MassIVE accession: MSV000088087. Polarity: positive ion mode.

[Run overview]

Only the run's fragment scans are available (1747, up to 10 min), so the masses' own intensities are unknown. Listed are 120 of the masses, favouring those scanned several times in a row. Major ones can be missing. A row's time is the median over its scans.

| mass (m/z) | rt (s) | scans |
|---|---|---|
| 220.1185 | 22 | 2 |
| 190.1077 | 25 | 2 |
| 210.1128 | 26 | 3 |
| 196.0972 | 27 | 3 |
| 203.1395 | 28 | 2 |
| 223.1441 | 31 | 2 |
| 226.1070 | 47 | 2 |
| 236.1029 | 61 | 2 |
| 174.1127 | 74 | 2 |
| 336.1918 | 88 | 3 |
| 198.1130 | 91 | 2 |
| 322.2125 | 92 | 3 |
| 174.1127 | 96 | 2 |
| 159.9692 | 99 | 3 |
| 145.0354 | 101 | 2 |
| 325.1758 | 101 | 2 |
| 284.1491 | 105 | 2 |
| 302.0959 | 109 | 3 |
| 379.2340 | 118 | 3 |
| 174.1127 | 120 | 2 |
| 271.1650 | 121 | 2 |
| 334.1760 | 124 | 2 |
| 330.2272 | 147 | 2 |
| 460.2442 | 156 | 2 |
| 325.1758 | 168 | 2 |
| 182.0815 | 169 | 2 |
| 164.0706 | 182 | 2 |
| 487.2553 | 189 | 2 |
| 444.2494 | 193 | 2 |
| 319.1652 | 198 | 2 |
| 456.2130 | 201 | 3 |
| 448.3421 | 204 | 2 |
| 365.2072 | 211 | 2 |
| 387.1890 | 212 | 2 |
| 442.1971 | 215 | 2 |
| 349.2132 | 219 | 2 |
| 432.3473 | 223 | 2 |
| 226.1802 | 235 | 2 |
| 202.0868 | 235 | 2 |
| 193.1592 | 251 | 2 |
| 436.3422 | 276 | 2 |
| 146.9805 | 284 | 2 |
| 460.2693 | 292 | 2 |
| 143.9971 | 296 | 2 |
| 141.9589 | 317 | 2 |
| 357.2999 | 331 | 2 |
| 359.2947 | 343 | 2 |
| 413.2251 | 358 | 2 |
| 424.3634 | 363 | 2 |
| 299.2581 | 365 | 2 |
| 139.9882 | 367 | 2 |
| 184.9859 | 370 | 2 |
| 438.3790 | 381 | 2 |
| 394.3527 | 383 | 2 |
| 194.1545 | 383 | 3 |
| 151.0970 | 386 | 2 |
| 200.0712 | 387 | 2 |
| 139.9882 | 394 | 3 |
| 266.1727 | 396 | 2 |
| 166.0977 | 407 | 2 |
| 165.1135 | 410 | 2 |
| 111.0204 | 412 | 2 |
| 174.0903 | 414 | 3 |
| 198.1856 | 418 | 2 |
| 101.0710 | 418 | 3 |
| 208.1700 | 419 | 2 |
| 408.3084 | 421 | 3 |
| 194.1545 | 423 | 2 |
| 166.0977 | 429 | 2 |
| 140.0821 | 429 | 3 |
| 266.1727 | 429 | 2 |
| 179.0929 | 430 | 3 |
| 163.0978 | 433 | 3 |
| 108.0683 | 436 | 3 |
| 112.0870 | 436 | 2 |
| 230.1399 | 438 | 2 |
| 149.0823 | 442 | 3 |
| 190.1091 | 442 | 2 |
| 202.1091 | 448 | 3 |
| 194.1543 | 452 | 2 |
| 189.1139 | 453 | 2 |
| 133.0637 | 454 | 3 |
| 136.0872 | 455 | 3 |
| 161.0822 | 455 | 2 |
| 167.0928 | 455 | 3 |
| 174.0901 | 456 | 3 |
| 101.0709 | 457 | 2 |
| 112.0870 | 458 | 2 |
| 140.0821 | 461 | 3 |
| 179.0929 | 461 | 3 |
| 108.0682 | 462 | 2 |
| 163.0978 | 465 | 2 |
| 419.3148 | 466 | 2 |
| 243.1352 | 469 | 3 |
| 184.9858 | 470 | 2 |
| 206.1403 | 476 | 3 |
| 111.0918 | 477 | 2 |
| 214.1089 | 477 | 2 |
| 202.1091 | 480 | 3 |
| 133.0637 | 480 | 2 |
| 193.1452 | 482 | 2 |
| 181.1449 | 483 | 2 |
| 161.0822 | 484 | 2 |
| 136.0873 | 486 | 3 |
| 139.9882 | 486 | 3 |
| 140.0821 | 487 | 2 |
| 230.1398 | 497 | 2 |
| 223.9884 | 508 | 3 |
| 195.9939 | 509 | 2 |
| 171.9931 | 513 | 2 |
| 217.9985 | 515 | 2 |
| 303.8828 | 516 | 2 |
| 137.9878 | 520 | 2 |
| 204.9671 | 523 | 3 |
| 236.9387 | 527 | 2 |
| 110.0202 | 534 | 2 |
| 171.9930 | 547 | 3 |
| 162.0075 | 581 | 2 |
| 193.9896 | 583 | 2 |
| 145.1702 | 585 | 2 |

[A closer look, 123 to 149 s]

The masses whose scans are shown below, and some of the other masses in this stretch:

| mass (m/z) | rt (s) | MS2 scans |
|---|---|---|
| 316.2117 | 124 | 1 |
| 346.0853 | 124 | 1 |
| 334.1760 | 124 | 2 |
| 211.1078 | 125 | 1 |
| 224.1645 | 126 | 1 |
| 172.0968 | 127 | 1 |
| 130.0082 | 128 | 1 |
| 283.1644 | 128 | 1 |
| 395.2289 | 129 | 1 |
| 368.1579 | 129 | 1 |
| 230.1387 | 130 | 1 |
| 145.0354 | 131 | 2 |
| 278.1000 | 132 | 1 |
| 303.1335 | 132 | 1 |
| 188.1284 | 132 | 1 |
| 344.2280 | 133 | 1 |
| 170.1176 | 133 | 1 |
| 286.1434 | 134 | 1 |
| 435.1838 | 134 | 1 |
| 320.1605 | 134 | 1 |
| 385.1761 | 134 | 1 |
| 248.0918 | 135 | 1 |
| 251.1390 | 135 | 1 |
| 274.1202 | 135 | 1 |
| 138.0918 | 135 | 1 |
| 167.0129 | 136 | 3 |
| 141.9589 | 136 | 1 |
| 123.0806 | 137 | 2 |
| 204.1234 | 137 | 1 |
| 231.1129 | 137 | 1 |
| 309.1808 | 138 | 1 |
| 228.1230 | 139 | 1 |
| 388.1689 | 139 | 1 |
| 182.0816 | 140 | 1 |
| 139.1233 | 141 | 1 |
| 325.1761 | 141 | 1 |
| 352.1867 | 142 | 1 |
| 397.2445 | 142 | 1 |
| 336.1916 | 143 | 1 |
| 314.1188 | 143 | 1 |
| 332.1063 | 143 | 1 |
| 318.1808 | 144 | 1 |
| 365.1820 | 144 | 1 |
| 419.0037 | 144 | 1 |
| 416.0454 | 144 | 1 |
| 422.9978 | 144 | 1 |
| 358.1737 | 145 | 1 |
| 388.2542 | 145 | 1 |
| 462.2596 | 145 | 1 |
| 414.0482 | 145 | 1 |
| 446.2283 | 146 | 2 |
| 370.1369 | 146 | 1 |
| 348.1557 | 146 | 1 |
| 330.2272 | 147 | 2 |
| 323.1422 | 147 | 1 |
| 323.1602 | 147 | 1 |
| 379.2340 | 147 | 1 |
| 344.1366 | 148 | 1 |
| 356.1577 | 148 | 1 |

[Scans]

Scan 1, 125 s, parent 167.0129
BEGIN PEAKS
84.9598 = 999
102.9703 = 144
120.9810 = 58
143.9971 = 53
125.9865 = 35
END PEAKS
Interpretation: Likely inorganic or metal-containing ion. (p = 0.80)

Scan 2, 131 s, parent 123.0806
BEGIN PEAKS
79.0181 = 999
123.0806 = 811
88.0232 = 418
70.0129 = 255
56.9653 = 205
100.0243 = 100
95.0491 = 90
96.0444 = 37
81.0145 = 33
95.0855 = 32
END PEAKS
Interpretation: C8H11O+; most likely C8H10O as [M+H]+. No structure assigned. (p = 0.99).
Peak assignments: 79.0181 C5H3O+ (C3H8 lost); 95.0491 C6H7O+ (C2H4 lost); 123.0806 C8H11O+ precursor

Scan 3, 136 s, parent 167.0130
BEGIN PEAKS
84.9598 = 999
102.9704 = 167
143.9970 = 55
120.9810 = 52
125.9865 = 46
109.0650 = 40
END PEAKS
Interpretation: Likely inorganic or metal-containing ion. (p = 0.80)

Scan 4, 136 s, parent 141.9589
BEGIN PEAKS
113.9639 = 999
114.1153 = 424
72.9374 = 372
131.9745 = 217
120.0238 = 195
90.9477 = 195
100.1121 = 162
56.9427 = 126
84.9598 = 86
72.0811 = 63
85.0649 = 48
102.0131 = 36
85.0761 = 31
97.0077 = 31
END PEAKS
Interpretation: Likely inorganic or metal-containing ion. (p = 0.80)

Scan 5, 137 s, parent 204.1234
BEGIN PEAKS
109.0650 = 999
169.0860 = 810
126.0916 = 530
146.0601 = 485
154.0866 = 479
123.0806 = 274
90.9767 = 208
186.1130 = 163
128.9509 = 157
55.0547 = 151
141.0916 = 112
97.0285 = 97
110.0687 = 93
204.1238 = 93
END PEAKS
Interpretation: Ion formula C9H18NO4+; adduct and structure open. (p = 0.94).
Peak assignments: 55.0547 C4H7+; 97.0285 C5H5O2+; 109.0650 C7H9O+; 123.0806 C8H11O+; 126.0916 C7H12NO+ (C2H6O3 lost); 141.0916 C8H13O2+ (CH5NO2 lost); 154.0866 C8H12NO2+; 169.0860 C9H13O3+ (H2O + NH3 lost); 186.1130 C9H16NO3+ (H2O lost); 204.1238 C9H18NO4+ precursor

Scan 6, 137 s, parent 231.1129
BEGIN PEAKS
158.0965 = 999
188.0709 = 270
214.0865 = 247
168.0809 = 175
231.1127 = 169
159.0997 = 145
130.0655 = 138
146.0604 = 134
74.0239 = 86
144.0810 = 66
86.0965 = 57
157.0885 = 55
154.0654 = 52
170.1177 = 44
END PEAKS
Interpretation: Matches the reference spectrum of Tetrahydroharman-3-carboxylic acid. Formula C13H14N2O2, ion [M+H]+, structure c12ccccc1c1c([nH]2)C(C)NC(C(=O)O)C1.
Peak assignments: 74.0239 C2H4NO2+; 130.0655 C9H8N+ indolylmethyl (quinolinium); 144.0810 C10H10N+ (C3H5NO2 lost); 146.0604 C9H8NO+ (C4H7NO lost); 154.0654 C11H8N+ (C2H7NO2 lost); 158.0965 C11H12N+ (C2H3NO2 lost); 168.0809 C12H10N+ (CH5NO2 lost); 188.0709 C11H10NO2+ (C2H5N lost); 214.0865 C13H12NO2+ (NH3 lost); 231.1127 C13H15N2O2+ precursor

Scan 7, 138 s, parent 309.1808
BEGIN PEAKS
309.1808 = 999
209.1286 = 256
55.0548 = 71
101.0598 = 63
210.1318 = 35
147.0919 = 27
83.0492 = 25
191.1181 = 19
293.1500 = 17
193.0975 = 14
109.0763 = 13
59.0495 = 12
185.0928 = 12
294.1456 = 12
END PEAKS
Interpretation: Ion formula probably C16H25N2O4+. (p = 0.58).
Peak assignments: 55.0548 C4H7+; 59.0495 C3H7O+; 83.0492 C5H7O+; 101.0598 C5H9O2+; 109.0763 C6H9N2+; 147.0919 C9H11N2+; 185.0928 C8H13N2O3+; 191.1181 C11H15N2O+; 193.0975 C10H13N2O2+; 209.1286 C11H17N2O2+; 293.1500 C15H21N2O4+ (CH4 lost); 309.1808 C16H25N2O4+ precursor

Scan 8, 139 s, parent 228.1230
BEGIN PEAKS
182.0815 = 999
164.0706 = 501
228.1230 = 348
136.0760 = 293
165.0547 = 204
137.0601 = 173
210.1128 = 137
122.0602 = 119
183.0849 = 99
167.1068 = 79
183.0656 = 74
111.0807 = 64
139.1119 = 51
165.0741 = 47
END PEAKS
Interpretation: C11H18NO4+; most likely C11H17NO4 as [M+H]+. No structure assigned. (p = 0.95).
Peak assignments: 111.0807 C7H11O+; 122.0602 C7H8NO+; 136.0760 C8H10NO+ (C3H8O3 lost); 137.0601 C8H9O2+ (C3H9NO2 lost); 139.1119 C9H15O+ (C2H3NO3 lost); 164.0706 C9H10NO2+; 165.0547 C9H9O3+; 167.1068 C10H15O2+ (CH3NO2 lost); 182.0815 C9H12NO3+ (C2H6O lost); 183.0656 C9H11O4+ (C2H7N lost); 210.1128 C11H16NO3+ (H2O lost); 228.1230 C11H18NO4+ precursor

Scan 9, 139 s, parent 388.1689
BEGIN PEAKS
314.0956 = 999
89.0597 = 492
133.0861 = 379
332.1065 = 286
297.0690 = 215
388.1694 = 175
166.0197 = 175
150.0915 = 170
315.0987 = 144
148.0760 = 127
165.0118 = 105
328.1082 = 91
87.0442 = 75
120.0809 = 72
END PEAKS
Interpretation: Losses from the precursor: C4H8 to 332.1065. Fragments with one fitting formula: 150.0915 C9H12NO+, 133.0861 C6H13O3+, 120.0809 C8H10N+, 89.0597 C4H9O2+, 87.0442 C4H7O2+.

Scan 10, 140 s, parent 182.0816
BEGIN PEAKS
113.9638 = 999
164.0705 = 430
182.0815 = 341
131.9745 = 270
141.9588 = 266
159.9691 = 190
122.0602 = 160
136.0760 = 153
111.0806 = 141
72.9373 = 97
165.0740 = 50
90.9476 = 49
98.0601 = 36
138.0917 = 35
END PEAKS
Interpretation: Ion formula probably C9H12NO3+. Much of the strong signal is not assigned to this ion.

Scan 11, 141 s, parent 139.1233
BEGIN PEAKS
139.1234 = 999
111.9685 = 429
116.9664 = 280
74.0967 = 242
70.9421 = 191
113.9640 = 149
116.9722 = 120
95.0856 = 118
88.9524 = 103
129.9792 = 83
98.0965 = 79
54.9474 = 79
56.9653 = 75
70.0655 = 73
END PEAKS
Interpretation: Ion formula probably C8H15N2+. This spectrum alone may not be enough to confirm it.

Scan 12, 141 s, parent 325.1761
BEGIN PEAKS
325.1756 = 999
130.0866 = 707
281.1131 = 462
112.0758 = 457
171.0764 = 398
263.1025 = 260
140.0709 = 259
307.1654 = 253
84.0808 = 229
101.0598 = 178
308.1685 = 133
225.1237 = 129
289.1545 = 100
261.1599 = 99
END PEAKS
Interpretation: Ion formula C16H25N2O5+; adduct and structure open. (p = 0.93).
Peak assignments: 84.0808 C5H10N+; 101.0598 C5H9O2+; 112.0758 C6H10NO+; 130.0866 C6H12NO2+; 140.0709 C7H10NO2+; 171.0764 C7H11N2O3+; 225.1237 C11H17N2O3+; 261.1599 C15H21N2O2+ (CH2O2 + H2O lost); 263.1025 C13H15N2O4+; 281.1131 C13H17N2O5+ (C3H8 lost); 289.1545 C16H21N2O3+ (2 H2O lost); 307.1654 C16H23N2O4+ (H2O lost); 325.1756 C16H25N2O5+ precursor

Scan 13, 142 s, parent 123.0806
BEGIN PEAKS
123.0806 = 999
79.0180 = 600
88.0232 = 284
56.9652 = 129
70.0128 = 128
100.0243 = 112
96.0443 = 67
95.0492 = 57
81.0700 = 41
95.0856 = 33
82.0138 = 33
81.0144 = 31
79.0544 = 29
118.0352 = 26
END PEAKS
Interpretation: C8H11O+; most likely C8H10O as [M+H]+. No structure assigned.

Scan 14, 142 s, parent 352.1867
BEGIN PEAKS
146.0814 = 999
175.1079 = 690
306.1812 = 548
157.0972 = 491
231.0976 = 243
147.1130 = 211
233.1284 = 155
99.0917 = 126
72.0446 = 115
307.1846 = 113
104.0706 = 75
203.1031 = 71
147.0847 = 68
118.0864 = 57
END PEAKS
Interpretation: C17H26N3O5+; most likely C17H25N3O5 as [M+H]+. No structure assigned. (p = 0.74).
Peak assignments: 72.0446 C3H6NO+; 99.0917 C5H11N2+; 104.0706 C4H10NO2+; 118.0864 C5H12NO2+; 146.0814 C6H12NO3+; 147.1130 C6H15N2O2+; 157.0972 C7H13N2O2+; 175.1079 C7H15N2O3+; 203.1031 C8H15N2O4+; 231.0976 C9H15N2O5+; 233.1284 C13H17N2O2+; 306.1812 C16H24N3O3+ (CH2O2 lost)

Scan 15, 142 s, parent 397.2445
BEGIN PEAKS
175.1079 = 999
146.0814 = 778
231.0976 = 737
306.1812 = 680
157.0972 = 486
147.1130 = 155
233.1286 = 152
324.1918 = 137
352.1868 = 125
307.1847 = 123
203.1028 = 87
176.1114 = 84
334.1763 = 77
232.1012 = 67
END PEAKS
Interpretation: Ion formula probably C19H33N4O5+. (p = 0.59).
Peak assignments: 146.0814 C6H12NO3+; 147.1130 C6H15N2O2+; 157.0972 C7H13N2O2+; 175.1079 C7H15N2O3+; 203.1028 C8H15N2O4+; 231.0976 C9H15N2O5+; 233.1286 C13H17N2O2+; 306.1812 C16H24N3O3+ (C3H9NO2 lost); 324.1918 C16H26N3O4+ (C3H7NO lost); 334.1763 C17H24N3O4+; 352.1868 C17H26N3O5+ (C2H7N lost)

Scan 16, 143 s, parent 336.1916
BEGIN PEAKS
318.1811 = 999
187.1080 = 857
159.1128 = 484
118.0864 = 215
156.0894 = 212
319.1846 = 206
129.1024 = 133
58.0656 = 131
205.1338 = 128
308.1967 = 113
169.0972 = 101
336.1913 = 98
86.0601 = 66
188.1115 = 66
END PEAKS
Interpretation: C17H26N3O4+; most likely C17H25N3O4 as [M+H]+. No structure assigned. (p = 0.83).
Peak assignments: 58.0656 C3H8N+; 86.0601 C4H8NO+; 118.0864 C5H12NO2+; 129.1024 C6H13N2O+; 159.1128 C7H15N2O2+; 169.0972 C8H13N2O2+; 187.1080 C8H15N2O3+; 205.1338 C12H17N2O+; 308.1967 C16H26N3O3+ (CO lost); 318.1811 C17H24N3O3+ (H2O lost); 336.1913 C17H26N3O4+ precursor

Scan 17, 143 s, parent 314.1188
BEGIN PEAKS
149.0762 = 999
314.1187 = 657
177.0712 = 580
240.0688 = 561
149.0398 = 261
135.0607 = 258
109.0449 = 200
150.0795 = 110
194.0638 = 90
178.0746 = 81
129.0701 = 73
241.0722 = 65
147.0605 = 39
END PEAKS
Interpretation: Ion formula probably C18H17FNO3+. (p = 0.51).
Peak assignments: 109.0449 C7H6F+; 129.0701 C10H9+; 135.0607 C9H8F+; 149.0398 C9H6FO+; 149.0762 C10H10F+; 177.0712 C11H10FO+; 314.1187 C18H17FNO3+ precursor

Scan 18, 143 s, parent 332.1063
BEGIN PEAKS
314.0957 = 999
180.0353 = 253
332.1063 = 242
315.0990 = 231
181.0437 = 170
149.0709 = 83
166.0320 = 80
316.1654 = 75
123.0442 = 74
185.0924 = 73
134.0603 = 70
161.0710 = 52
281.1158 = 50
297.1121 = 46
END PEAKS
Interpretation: C16H18N3O3S+; most likely C16H17N3O3S as [M+H]+. No structure assigned. (p = 0.97).
Peak assignments: 123.0442 C7H7O2+; 134.0603 C8H8NO+; 149.0709 C8H9N2O+; 161.0710 C9H9N2O+; 166.0320 C8H8NOS+; 180.0353 C8H8N2OS+•; 181.0437 C8H9N2OS+; 185.0924 C8H13N2O3+; 314.0957 C16H16N3O2S+ (H2O lost); 332.1063 C16H18N3O3S+ precursor
Candidates for C16H17N3O3S [M+H]+, with the chance of each: COc1ccc2nc(SCc3[nH]cc(C)c(=O)c3CO)[nH]c2c1 (in silico) 0.16; COc1ccc2nc(S(=O)Cc3[nH]cc(C)c(=O)c3C)[nH]c2c1 0.05; not listed 0.79

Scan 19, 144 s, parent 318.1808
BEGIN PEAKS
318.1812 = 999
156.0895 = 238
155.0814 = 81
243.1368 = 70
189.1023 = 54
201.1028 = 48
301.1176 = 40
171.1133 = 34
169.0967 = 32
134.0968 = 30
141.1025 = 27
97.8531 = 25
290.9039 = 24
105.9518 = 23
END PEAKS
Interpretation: Ion formula probably C17H24N3O3+. This ion alone may not settle the call. (p = 0.57).
Peak assignments: 134.0968 C9H12N+; 141.1025 C7H13N2O+; 155.0814 C7H11N2O2+; 169.0967 C8H13N2O2+; 171.1133 C8H15N2O2+; 189.1023 C11H13N2O+; 201.1028 C12H13N2O+; 243.1368 C14H17N3O+•; 318.1812 C17H24N3O3+ precursor

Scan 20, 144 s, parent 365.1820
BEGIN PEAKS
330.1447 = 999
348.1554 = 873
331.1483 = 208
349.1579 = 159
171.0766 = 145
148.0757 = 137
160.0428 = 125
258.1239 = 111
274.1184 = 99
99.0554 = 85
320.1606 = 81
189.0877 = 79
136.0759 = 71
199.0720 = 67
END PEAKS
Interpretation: C17H25N4O5+; most likely C17H21N3O5 as [M+NH4]+. No structure assigned. (p = 0.89).
Peak assignments: 99.0554 C4H7N2O+; 136.0759 C8H10NO+; 148.0757 C9H10NO+; 171.0766 C7H11N2O3+; 189.0877 C7H13N2O4+; 199.0720 C8H11N2O4+; 258.1239 C14H16N3O2+; 274.1184 C14H16N3O3+ (C3H9NO2 lost); 320.1606 C16H22N3O4+ (CH3NO lost); 330.1447 C17H20N3O4+ (H2O + NH3 lost); 348.1554 C17H22N3O5+ (NH3 lost)

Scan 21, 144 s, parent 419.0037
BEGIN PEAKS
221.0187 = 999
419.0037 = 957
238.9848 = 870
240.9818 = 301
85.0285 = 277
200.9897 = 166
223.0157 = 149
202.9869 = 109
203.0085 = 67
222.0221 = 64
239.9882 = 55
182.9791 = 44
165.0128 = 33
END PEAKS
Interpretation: Formula C12H19Cl3O8, ion [M+Na]+. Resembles Sucralose (OCC1OC(OC2(CCl)OC(CCl)C(O)C2O)C(O)C(O)C1Cl) but not peak for peak; possibly an isomer.
Peak assignments: 85.0285 C4H5O2+; 203.0085 C6H9ClNaO4+; 221.0187 C6H11ClNaO5+; 238.9848 C6H10Cl2NaO4+; 419.0037 C12H19Cl3NaO8+ precursor

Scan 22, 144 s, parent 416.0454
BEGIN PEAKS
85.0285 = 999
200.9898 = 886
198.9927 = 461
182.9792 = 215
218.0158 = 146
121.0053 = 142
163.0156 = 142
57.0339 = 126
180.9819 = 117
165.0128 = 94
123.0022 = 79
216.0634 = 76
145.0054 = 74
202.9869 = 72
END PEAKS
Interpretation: [M+NH4]+ of C12H19Cl3O8; a weak lead is Sucralose, OCC1OC(OC2(CCl)OC(CCl)C(O)C2O)C(O)C(O)C1Cl or something close to it. The selected precursor is its M+2 isotope peak. (p = 0.56)

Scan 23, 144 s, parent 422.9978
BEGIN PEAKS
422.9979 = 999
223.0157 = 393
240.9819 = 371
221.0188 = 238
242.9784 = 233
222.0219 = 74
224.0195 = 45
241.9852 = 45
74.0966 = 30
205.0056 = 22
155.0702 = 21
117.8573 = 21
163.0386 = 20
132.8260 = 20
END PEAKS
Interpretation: Fragments with one fitting formula: 155.0702 C8H11O3+, 74.0966 C4H12N+.

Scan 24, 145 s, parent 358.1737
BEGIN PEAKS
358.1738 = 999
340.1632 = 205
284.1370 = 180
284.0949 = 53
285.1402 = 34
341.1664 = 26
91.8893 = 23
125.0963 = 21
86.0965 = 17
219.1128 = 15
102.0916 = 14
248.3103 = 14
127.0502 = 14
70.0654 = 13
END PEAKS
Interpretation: Elutes with scan 16, and the two masses fit one molecule, C17H25N3O4, as [M+H]+ there and [M+Na]+ here. [M+Na]+ of C17H25N3O4; a weak lead is Ala-Val-Phe, CC(N)C(=O)NC(C(=O)NC(Cc1ccccc1)C(=O)O)C(C)C or something close to it. This ion alone may not settle the call. (p = 0.52).
Peak assignments: 70.0654 C4H8N+; 86.0965 C5H12N+; 102.0916 C5H12NO+; 125.0963 C8H13O+; 127.0502 C5H7N2O2+; 219.1128 C12H15N2O2+; 284.1370 C14H19N3NaO2+ (C3H6O2 lost); 340.1632 C17H23N3NaO3+ (H2O lost); 358.1738 C17H25N3NaO4+ precursor

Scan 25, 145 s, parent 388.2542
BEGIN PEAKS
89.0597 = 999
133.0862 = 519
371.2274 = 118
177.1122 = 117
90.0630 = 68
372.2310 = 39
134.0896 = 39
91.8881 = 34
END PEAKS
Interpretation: [M+NH4]+ of C16H34O9, probably Octaethylene glycol, OCCOCCOCCOCCOCCOCCOCCOCCO. (p = 0.89).
Peak assignments: 89.0597 C4H9O2+ from *CCOCCO; 133.0862 C6H13O3+ from *CCOCCOCCO; 177.1122 C8H17O4+ from *CCOCCOCCOCCO; 371.2274 C16H35O9+ (NH3 lost)
Candidates for C16H34O9 [M+NH4]+, with the chance of each: Octaethylene glycol, OCCOCCOCCOCCOCCOCCOCCOCCO 0.89; not listed 0.11

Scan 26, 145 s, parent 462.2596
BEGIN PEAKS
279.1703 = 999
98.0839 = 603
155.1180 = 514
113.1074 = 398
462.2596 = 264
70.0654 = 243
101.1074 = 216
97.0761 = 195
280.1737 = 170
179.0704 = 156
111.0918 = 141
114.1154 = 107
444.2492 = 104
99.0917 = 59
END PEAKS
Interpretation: Losses from the precursor: H2O to 444.2492. Formula candidates: C24H36N3O6+ 0.84. Top candidate: [M+H]+ of C24H35N3O6. Assuming C24H36N3O6+: assigned product ions: 444.2492 C24H34N3O5+, 279.1703 C15H23N2O3+, 179.0704 C10H11O3+, 155.1180 C8H15N2O+, 113.1074 C6H13N2+, 111.0918 C6H11N2+, 101.1074 C5H13N2+, 99.0917 C5H11N2+, 97.0761 C5H9N2+, 70.0654 C4H8N+.

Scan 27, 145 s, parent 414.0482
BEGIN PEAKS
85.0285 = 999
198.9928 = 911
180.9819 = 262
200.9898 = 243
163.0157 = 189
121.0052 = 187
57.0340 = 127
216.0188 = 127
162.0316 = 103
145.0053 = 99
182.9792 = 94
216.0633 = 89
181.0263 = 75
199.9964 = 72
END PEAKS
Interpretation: Comes out with scan 21, and the two masses fit one molecule, C12H19Cl3O8, as [M+Na]+ there and [M+NH4]+ here. Level 3: C12H19Cl3O8 | [M+NH4]+ | Sucralose or isomer | OCC1OC(OC2(CCl)OC(CCl)C(O)C2O)C(O)C(O)C1Cl.
Peak assignments: 85.0285 C4H5O2+; 121.0052 C4H6ClO2+; 145.0053 C6H6ClO2+; 162.0316 C6H9ClNO2+; 163.0157 C6H8ClO3+; 180.9819 C6H7Cl2O2+; 198.9928 C6H9Cl2O3+

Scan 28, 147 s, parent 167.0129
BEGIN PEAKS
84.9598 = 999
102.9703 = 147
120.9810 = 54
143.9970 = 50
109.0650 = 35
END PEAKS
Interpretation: Likely inorganic or metal-containing ion. (p = 0.80)

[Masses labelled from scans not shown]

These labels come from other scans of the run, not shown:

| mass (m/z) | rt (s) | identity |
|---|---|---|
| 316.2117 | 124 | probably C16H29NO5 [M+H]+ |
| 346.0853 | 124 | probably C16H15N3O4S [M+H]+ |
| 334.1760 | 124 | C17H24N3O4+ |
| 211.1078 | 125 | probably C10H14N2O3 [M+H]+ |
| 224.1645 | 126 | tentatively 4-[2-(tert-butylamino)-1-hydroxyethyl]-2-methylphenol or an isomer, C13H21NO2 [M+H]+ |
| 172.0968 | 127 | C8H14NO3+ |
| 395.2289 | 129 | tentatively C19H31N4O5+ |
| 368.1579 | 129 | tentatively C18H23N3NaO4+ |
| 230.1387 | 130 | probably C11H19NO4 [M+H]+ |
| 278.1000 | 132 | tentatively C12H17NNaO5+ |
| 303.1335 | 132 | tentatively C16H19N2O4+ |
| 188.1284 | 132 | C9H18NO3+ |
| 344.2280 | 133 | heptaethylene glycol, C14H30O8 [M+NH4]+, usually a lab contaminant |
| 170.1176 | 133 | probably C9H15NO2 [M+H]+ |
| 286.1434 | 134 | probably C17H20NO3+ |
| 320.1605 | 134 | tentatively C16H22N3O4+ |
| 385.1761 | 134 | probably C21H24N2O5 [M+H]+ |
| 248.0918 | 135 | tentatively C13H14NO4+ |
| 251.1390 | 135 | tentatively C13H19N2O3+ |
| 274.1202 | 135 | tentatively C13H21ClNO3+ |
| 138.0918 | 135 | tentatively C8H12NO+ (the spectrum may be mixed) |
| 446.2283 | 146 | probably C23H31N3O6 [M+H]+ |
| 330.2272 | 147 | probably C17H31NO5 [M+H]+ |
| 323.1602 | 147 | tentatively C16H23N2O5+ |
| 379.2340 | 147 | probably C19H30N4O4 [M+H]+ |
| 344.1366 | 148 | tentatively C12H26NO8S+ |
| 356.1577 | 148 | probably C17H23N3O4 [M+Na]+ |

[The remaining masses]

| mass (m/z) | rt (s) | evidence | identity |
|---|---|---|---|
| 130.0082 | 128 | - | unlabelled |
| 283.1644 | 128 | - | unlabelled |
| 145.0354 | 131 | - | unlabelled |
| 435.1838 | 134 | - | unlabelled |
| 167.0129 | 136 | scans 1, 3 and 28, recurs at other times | probably an inorganic or metal-containing ion (perhaps background, or a peak's tail) |
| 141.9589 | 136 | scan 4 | probably an inorganic or metal-containing ion |
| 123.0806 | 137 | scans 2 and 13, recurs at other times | probably C8H10O [M+H]+ (perhaps background, or a peak's tail) |
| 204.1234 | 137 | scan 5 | C9H18NO4+ |
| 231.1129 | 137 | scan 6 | putatively Tetrahydroharman-3-carboxylic acid, C13H14N2O2 [M+H]+ |
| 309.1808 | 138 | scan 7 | tentatively C16H25N2O4+ |
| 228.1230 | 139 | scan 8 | probably C11H17NO4 [M+H]+ |
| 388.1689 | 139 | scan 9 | unlabelled |
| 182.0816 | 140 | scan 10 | tentatively C9H12NO3+ (the spectrum may be mixed) |
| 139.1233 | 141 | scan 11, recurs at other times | tentatively C8H15N2+ (perhaps background, or a peak's tail) |
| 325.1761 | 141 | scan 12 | C16H25N2O5+ |
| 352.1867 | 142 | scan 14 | probably C17H25N3O5 [M+H]+ |
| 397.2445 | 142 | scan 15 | tentatively C19H33N4O5+ |
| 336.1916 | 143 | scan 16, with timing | probably [M+H]+ of the molecule that gives 358.1737 (tentatively Ala-Val-Phe or an isomer) |
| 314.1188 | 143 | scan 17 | tentatively C18H17FNO3+ |
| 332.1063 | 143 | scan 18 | probably C16H17N3O3S [M+H]+ |
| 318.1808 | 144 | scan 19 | tentatively C17H24N3O3+ |
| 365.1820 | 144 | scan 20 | probably C17H21N3O5 [M+NH4]+ |
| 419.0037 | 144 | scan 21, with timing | probably [M+Na]+ of the molecule that gives 414.0482 (tentatively Sucralose or an isomer) |
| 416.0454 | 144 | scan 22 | perhaps an isotope peak of C12H23Cl3NO8+ |
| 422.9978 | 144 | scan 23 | unlabelled |
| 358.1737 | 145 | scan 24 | tentatively Ala-Val-Phe or an isomer, C17H25N3O4 [M+Na]+ |
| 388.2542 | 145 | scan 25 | likely Octaethylene glycol, C16H34O9 [M+NH4]+, usually a lab contaminant |
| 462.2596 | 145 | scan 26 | unlabelled |
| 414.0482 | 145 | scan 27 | tentatively Sucralose or an isomer, C12H19Cl3O8 [M+NH4]+ |
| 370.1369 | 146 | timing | probably [M+Na]+ of the molecule that gives 365.1820 (C17H21N3O5) |
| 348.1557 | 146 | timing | probably [M+H]+ of the molecule that gives 365.1820 (C17H21N3O5) |
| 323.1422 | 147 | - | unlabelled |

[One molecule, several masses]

- At 144 s, 3 masses probably come from one molecule, C17H21N3O5: 365.1820 [M+NH4]+, 348.1557 [M+H]+ and 370.1369 [M+Na]+.
- At 145 s, 2 masses probably come from one molecule, tentatively Ala-Val-Phe or an isomer (C17H25N3O4): 358.1737 [M+Na]+ and 336.1916 [M+H]+.
- At 145 s, 2 masses probably come from one molecule, tentatively Sucralose or an isomer (C12H19Cl3O8): 414.0482 [M+NH4]+ and 419.0037 [M+Na]+.